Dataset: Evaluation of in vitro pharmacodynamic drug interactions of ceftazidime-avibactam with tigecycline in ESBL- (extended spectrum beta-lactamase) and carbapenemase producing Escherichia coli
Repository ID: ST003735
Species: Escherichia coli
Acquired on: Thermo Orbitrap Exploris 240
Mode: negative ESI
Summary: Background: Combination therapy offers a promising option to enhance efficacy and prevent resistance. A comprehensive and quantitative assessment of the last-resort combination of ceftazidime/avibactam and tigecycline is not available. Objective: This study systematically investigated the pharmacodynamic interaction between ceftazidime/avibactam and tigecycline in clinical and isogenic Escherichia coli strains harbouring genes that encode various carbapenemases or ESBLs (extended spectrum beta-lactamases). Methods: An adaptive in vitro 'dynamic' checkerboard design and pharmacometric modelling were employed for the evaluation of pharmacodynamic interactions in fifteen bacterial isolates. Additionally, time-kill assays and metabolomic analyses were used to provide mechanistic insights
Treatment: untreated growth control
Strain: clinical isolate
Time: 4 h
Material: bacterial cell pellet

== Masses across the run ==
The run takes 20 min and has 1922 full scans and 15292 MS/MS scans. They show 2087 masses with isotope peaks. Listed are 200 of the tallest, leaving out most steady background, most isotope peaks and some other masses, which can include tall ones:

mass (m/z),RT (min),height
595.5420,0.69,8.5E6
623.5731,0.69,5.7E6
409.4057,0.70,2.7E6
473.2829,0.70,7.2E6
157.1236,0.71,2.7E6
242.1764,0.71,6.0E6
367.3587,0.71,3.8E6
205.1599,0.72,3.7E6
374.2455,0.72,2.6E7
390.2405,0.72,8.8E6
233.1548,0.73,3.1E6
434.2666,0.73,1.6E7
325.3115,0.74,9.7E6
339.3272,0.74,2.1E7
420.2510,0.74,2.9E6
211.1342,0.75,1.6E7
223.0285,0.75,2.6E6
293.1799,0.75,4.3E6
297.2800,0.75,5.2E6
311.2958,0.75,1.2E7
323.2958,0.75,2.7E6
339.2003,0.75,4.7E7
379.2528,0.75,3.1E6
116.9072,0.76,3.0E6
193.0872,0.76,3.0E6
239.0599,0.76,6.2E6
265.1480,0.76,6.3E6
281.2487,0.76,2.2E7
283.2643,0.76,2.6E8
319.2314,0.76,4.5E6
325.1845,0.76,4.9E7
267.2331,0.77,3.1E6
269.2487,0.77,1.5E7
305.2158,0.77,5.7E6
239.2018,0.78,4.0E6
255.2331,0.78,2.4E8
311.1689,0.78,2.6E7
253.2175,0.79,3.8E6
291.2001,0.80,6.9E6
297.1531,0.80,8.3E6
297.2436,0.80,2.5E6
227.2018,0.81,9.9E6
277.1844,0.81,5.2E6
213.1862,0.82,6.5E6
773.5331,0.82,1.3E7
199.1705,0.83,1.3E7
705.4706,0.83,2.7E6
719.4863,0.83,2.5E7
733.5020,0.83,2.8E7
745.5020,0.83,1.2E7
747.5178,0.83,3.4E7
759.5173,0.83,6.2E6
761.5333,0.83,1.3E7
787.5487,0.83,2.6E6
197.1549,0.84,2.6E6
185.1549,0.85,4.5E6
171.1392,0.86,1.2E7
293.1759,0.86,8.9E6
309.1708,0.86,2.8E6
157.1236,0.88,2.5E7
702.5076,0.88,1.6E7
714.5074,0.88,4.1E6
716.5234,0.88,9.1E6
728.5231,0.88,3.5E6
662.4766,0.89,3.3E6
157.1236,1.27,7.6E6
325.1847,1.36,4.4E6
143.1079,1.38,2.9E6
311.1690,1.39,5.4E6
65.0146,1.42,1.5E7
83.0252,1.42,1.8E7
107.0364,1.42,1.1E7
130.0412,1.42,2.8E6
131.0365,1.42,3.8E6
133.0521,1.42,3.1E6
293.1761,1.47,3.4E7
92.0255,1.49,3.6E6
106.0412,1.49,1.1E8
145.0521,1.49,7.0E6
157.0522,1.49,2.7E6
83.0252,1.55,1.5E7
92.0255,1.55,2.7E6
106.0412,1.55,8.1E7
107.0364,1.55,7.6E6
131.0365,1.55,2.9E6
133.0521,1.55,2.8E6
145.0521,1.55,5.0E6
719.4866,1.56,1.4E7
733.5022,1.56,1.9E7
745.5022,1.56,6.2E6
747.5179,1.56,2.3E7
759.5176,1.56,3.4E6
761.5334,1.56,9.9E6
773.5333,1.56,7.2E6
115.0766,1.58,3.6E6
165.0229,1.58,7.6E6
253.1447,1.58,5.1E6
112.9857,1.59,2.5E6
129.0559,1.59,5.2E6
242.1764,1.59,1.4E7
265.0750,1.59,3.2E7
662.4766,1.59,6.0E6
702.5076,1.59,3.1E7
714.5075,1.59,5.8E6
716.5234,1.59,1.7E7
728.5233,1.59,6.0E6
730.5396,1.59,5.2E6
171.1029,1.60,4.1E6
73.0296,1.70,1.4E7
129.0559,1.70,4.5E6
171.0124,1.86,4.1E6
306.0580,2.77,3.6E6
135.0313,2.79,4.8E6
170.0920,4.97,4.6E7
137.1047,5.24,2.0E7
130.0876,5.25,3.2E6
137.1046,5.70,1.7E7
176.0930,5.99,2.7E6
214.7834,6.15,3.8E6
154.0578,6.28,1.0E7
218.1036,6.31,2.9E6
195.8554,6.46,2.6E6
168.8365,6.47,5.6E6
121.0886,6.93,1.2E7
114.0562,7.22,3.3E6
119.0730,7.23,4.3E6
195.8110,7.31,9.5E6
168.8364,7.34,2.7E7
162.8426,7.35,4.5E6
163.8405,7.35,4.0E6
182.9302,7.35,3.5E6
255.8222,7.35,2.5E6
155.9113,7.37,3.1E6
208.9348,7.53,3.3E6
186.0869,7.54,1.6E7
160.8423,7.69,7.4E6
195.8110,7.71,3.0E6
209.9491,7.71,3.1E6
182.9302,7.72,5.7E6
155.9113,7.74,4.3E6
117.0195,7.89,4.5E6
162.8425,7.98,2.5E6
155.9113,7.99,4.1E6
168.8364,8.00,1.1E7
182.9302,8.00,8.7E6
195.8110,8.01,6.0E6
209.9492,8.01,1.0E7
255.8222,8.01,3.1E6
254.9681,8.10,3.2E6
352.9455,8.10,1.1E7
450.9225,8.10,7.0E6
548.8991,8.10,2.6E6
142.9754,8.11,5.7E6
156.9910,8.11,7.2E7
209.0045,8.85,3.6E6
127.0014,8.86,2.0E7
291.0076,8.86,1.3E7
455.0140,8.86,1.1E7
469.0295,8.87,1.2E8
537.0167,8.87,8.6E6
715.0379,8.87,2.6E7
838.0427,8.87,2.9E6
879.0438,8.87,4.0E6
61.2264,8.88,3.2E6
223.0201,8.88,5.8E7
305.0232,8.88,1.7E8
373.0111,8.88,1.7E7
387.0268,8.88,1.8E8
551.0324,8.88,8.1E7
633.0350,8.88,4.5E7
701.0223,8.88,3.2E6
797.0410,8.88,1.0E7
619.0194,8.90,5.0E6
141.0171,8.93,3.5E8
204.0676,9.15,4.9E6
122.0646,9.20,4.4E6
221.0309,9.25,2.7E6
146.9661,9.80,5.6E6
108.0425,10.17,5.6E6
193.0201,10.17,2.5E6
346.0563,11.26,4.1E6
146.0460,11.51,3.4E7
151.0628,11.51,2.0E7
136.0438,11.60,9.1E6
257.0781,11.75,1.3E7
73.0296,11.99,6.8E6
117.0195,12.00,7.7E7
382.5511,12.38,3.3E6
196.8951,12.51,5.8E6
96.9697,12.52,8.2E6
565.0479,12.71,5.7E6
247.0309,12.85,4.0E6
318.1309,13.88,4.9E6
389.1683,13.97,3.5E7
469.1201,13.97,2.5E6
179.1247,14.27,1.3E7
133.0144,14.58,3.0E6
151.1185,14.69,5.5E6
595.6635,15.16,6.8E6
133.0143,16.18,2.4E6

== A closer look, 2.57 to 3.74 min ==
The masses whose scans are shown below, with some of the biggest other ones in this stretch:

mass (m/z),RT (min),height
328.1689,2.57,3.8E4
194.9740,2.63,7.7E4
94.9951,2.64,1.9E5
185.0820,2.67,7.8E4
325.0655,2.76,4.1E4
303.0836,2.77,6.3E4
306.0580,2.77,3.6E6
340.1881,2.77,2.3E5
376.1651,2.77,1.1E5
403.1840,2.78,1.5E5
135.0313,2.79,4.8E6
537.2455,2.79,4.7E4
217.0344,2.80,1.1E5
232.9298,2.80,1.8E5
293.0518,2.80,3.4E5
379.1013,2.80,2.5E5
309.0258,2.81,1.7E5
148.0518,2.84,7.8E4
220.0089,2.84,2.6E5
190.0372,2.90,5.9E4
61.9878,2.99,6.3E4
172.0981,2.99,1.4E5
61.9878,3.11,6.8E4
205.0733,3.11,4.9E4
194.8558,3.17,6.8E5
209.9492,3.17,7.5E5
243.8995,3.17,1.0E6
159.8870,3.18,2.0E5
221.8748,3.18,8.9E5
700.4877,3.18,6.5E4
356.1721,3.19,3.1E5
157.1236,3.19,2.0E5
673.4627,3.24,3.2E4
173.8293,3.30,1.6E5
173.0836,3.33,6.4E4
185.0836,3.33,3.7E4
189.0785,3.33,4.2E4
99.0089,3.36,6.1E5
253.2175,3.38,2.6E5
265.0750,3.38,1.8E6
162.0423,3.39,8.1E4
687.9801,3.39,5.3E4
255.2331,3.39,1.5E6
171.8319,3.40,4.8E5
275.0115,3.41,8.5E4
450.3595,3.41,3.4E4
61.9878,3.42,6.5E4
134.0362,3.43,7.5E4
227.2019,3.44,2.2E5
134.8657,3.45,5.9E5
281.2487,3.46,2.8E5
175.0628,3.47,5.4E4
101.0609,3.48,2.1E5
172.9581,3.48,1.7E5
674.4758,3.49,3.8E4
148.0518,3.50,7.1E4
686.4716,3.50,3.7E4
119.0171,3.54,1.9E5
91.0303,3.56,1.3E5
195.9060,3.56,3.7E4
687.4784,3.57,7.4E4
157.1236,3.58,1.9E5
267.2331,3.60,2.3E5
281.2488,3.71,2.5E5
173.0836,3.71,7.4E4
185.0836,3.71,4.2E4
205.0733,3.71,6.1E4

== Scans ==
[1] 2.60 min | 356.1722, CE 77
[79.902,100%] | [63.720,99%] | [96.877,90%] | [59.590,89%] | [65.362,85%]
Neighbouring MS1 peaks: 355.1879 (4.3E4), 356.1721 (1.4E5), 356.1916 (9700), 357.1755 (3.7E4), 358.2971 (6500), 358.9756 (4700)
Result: Best ion formula, uncertain: C17H26NO7-. A better scan would help confirm this. Much of the strong signal is not assigned to this ion.

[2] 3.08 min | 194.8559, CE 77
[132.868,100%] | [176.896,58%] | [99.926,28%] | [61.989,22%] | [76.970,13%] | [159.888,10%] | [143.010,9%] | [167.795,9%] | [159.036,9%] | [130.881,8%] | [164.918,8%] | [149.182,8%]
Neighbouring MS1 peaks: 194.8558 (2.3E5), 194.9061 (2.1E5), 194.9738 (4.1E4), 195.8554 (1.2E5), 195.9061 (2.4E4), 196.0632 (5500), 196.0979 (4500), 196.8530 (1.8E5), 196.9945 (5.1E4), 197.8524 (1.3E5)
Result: Likely inorganic or metal-containing ion. A better scan would help confirm this. Confidence 0.78. The spectrum may be mixed.

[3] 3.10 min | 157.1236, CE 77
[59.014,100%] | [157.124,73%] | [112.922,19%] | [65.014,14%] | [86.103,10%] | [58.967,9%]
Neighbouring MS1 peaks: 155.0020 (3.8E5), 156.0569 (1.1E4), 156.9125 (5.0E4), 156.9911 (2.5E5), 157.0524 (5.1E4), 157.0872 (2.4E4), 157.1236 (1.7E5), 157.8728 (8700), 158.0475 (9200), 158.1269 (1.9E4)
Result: Likely formula C9H18O2 ([M-H]-, ion C9H17O2-). Confidence 0.86. The spectrum may be mixed.
Peak formulas, by exact mass: 59.014: C2H3O2- (loss of C7H14); 157.124: C9H17O2- (precursor)
Structure candidates for C9H18O2 [M-H]-, most likely first: Heptyl acetate, CCCCCCCOC(C)=O: 0.34; other: 0.66

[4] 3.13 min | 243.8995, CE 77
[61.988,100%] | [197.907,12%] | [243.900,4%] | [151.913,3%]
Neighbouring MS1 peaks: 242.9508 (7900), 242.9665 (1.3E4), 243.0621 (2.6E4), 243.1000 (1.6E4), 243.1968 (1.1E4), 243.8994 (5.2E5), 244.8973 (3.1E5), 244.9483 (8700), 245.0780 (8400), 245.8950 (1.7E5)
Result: Likely inorganic or metal-containing ion. A better scan would help confirm this. Confidence 0.78.

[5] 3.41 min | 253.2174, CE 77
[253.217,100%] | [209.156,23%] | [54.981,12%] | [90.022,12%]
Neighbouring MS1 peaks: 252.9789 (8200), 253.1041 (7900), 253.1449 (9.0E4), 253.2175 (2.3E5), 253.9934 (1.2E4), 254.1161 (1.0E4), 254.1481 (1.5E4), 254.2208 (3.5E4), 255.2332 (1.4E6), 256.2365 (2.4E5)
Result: The ion is C16H29O2-. Possibly formed in the source.

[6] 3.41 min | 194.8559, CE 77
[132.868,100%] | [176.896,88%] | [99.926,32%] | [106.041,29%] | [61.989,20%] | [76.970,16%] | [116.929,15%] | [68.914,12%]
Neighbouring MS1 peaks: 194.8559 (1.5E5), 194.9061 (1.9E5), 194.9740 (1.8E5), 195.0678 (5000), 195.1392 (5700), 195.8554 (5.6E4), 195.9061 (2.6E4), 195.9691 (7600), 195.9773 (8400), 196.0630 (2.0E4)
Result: Likely inorganic or metal-containing ion. Confidence 0.80. The spectrum may be mixed.

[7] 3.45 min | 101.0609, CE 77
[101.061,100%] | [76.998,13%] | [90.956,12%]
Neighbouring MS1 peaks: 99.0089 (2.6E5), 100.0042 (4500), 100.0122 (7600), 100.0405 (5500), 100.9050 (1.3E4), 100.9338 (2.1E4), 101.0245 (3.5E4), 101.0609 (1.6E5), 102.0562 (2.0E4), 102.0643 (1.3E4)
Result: The ion is C5H9O2-. A better scan would help confirm this.

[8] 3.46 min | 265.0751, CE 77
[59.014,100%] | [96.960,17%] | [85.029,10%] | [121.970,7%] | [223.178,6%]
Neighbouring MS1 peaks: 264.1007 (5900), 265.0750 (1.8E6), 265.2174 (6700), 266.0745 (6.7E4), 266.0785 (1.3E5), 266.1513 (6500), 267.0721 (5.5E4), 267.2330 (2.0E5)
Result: Likely formula C10H18O6S ([M-H]-, ion C10H17O6S-). A better scan would help confirm this. Confidence 0.73.
Peak formulas, by exact mass: 59.014: C2H3O2-; 85.029: C4H5O2-; 96.960: HO4S-

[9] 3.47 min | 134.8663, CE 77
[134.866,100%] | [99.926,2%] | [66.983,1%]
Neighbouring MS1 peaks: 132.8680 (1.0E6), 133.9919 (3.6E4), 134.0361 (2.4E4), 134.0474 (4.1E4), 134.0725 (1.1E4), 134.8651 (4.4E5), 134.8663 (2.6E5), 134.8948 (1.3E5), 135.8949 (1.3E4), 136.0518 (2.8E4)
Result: Likely inorganic or metal-containing ion. A better scan would help confirm this. Confidence 0.78.

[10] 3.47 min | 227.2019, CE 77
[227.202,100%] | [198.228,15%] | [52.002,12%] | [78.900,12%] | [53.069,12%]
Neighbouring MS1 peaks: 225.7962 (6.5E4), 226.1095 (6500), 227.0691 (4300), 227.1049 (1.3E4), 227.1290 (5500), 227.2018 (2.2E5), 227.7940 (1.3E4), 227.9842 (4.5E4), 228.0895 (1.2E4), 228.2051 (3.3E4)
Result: The ion is C14H27O2-.

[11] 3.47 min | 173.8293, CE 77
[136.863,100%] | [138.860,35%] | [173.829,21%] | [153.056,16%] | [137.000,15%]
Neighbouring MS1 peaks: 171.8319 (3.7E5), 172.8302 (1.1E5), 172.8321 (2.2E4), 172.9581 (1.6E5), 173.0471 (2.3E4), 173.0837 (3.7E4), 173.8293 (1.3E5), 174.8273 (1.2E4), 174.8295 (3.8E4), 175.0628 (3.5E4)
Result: Likely inorganic or metal-containing ion. Confidence 0.65.

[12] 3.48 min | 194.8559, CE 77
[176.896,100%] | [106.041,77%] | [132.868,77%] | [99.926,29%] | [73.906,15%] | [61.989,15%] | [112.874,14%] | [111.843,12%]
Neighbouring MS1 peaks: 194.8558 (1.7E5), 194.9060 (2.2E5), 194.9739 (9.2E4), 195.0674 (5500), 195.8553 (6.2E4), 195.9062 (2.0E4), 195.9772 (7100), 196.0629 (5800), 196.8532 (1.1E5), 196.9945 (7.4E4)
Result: Likely inorganic or metal-containing ion. Confidence 0.80. The spectrum may be mixed.

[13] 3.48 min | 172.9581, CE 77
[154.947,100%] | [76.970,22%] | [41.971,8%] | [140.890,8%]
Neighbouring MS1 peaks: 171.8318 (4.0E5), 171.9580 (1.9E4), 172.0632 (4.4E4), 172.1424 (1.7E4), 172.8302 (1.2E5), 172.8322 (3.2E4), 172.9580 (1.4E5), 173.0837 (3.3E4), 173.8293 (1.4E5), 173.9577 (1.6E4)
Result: Likely inorganic or metal-containing ion. Confidence 0.65. The spectrum may be mixed.

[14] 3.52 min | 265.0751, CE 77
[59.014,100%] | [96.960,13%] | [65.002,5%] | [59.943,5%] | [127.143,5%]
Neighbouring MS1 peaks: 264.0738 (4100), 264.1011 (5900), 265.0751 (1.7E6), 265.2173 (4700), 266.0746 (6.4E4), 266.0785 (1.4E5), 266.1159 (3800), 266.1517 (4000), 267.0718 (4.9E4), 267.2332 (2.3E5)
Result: Best ion formula, uncertain: C10H17O6S-. Confidence 0.83.
Peak formulas, by exact mass: 59.014: C2H3O2-; 96.960: HO4S-

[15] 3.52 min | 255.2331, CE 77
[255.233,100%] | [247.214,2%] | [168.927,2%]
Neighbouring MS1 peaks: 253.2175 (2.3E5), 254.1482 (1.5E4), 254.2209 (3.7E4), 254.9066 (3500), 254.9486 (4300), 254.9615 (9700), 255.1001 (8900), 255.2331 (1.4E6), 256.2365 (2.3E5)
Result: The ion is C16H31O2-. A better scan would help confirm this.

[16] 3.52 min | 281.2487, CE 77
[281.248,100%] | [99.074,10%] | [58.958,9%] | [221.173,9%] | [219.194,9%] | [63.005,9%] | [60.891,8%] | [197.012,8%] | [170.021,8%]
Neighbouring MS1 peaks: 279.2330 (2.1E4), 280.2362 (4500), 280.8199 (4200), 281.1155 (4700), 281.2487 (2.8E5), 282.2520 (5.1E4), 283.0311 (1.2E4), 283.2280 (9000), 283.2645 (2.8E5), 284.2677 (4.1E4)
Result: Best ion formula, uncertain: C18H33O2-.

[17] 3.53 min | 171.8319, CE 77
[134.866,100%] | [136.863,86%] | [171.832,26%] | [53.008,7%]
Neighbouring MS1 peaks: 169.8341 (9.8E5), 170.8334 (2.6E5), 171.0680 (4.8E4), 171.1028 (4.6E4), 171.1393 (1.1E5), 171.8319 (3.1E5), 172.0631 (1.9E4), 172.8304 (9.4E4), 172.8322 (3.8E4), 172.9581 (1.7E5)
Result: Likely inorganic or metal-containing ion. A better scan would help confirm this. Confidence 0.78.

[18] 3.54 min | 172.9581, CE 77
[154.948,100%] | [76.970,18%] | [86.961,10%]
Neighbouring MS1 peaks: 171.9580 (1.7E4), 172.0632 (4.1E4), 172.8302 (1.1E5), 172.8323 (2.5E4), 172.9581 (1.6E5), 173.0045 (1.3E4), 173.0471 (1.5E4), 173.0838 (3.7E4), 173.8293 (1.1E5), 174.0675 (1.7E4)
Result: The ion is C2H5O5S2-. A better scan would help confirm this. Confidence 0.91. The spectrum may be mixed.
Peak formulas, by exact mass: 76.970: CHO2S- (loss of CH4O3S); 154.948: C2H3O4S2- (loss of H2O)

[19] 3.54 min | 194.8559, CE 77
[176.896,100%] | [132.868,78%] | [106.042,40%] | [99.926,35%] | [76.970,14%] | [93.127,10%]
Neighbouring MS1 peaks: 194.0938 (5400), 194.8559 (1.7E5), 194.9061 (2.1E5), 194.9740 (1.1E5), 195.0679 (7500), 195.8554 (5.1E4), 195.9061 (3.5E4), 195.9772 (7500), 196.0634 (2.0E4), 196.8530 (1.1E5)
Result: Likely inorganic or metal-containing ion. Confidence 0.80. The spectrum may be mixed.

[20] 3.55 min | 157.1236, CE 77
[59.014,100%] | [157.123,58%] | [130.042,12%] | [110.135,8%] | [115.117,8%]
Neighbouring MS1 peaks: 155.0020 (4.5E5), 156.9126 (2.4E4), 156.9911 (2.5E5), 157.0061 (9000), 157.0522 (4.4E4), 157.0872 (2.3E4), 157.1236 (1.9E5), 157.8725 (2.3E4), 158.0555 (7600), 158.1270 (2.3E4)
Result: Likely formula C9H18O2 ([M-H]-, ion C9H17O2-). Confidence 0.89. The spectrum may be mixed.
Peak formulas, by exact mass: 59.014: C2H3O2- (loss of C7H14); 157.123: C9H17O2- (precursor)
Structure candidates for C9H18O2 [M-H]-, most likely first: Heptyl acetate, CCCCCCCOC(C)=O: 0.28; other: 0.72

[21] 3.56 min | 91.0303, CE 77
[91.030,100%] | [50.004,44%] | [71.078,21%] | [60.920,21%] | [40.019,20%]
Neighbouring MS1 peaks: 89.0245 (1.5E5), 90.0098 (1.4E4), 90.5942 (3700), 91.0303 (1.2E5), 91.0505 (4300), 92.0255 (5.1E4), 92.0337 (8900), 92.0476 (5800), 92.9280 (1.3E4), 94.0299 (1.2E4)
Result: The ion is C5H3N2-.

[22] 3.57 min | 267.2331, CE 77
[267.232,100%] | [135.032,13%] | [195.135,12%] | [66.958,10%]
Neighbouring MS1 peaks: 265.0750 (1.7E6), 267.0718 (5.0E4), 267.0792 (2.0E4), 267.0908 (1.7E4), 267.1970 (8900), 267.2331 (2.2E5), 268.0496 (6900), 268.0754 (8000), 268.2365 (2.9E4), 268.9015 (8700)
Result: Best ion formula, uncertain: C17H31O2-.

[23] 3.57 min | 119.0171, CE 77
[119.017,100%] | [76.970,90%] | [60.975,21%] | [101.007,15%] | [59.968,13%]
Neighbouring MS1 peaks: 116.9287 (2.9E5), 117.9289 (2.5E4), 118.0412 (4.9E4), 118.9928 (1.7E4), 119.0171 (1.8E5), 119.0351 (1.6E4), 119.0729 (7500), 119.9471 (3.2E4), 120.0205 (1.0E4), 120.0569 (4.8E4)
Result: Best ion formula, uncertain: C4H7O2S-. Confidence 0.51. Class: Sulfonyls.
Peak formulas, by exact mass: 60.975: CHOS- (loss of C3H6O); 76.970: CHO2S- (loss of C3H6); 101.007: C4H5OS- (loss of H2O); 119.017: C4H7O2S- (precursor)

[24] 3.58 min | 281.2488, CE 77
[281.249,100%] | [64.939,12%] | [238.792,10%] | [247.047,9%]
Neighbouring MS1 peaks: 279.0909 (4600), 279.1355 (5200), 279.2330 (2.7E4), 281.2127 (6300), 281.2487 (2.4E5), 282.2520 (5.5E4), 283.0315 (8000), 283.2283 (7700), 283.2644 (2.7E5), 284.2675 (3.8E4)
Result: The ion is C18H33O2-.

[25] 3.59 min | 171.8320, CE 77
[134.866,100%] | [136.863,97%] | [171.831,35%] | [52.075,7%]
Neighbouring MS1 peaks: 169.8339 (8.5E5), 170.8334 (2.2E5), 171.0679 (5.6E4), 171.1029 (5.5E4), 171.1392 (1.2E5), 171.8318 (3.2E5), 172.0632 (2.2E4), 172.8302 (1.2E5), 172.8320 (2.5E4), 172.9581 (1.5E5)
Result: Likely inorganic or metal-containing ion. A better scan would help confirm this. Confidence 0.78.

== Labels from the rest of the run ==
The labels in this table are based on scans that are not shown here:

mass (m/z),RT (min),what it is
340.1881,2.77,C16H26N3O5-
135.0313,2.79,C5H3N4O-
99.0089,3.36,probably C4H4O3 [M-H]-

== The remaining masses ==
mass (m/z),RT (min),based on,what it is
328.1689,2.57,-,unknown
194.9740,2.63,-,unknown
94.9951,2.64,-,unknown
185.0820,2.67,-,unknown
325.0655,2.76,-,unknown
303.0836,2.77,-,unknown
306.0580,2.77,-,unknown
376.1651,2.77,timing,probably [M+Cl]- of the molecule that gives 340.1881 (C16H27N3O5)
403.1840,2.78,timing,probably [M+NO3]- of the molecule that gives 340.1881 (C16H27N3O5)
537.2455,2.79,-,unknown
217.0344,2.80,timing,probably [M-H+CH3COONa]- of the molecule that gives 135.0313 (C5H4N4O)
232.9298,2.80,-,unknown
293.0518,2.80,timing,probably [2M+Na-2H]- of the molecule that gives 135.0313 (C5H4N4O)
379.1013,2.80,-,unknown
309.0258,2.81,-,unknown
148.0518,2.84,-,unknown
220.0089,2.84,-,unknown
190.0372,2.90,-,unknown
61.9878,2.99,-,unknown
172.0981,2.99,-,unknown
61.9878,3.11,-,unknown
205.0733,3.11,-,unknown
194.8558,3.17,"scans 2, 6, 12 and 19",probably an inorganic or metal-containing ion
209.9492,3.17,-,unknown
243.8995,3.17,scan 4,probably an inorganic or metal-containing ion
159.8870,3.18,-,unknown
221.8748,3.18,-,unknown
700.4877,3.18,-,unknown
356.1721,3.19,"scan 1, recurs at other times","tentatively C17H26NO7- (the spectrum may be mixed) (perhaps background, or a peak's tail)"
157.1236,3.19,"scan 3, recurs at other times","probably C9H18O2 [M-H]- (the spectrum may be mixed) (perhaps background, or a peak's tail)"
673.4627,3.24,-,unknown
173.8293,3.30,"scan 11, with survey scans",probably an isotope peak of 171.8319
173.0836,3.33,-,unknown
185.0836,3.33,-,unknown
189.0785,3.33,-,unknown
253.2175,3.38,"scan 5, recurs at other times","probably C16H29O2- (perhaps background, or a peak's tail)"
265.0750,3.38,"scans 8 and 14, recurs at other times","probably C10H18O6S [M-H]- (perhaps background, or a peak's tail)"
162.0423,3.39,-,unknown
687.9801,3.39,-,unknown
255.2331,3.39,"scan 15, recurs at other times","probably C16H31O2- (perhaps background, or a peak's tail)"
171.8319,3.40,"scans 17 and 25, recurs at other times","probably an inorganic or metal-containing ion (perhaps background, or a peak's tail)"
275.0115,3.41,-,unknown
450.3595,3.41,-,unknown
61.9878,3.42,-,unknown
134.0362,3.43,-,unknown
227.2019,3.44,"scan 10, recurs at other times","probably C14H27O2- (perhaps background, or a peak's tail)"
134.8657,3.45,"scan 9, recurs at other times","probably an inorganic or metal-containing ion (perhaps background, or a peak's tail)"
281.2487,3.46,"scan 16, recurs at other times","tentatively C18H33O2- (perhaps background, or a peak's tail)"
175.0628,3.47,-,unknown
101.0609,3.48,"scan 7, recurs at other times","probably C5H9O2- (perhaps background, or a peak's tail)"
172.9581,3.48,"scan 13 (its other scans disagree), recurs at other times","probably an inorganic or metal-containing ion (perhaps background, or a peak's tail)"
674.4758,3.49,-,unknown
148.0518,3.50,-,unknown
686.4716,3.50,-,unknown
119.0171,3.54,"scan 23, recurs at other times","tentatively C4H7O2S- (perhaps background, or a peak's tail)"
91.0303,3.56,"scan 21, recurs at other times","probably C5H3N2- (perhaps background, or a peak's tail)"
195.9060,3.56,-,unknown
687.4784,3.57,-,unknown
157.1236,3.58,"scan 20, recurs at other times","probably C9H18O2 [M-H]- (the spectrum may be mixed) (perhaps background, or a peak's tail)"
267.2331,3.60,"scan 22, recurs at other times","tentatively C17H31O2- (perhaps background, or a peak's tail)"
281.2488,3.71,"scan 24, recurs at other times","probably C18H33O2- (perhaps background, or a peak's tail)"
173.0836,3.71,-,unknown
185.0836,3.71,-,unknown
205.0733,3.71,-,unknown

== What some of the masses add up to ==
- At 2.77 min, 3 masses probably come from one molecule, C16H27N3O5: 340.1881 [M-H]-, 376.1651 [M+Cl]- and 403.1840 [M+NO3]-.
- At 2.79 min, 3 masses probably come from one molecule, C5H4N4O: 135.0313 [M-H]-, 217.0344 [M-H+CH3COONa]- and 293.0518 [2M+Na-2H]-.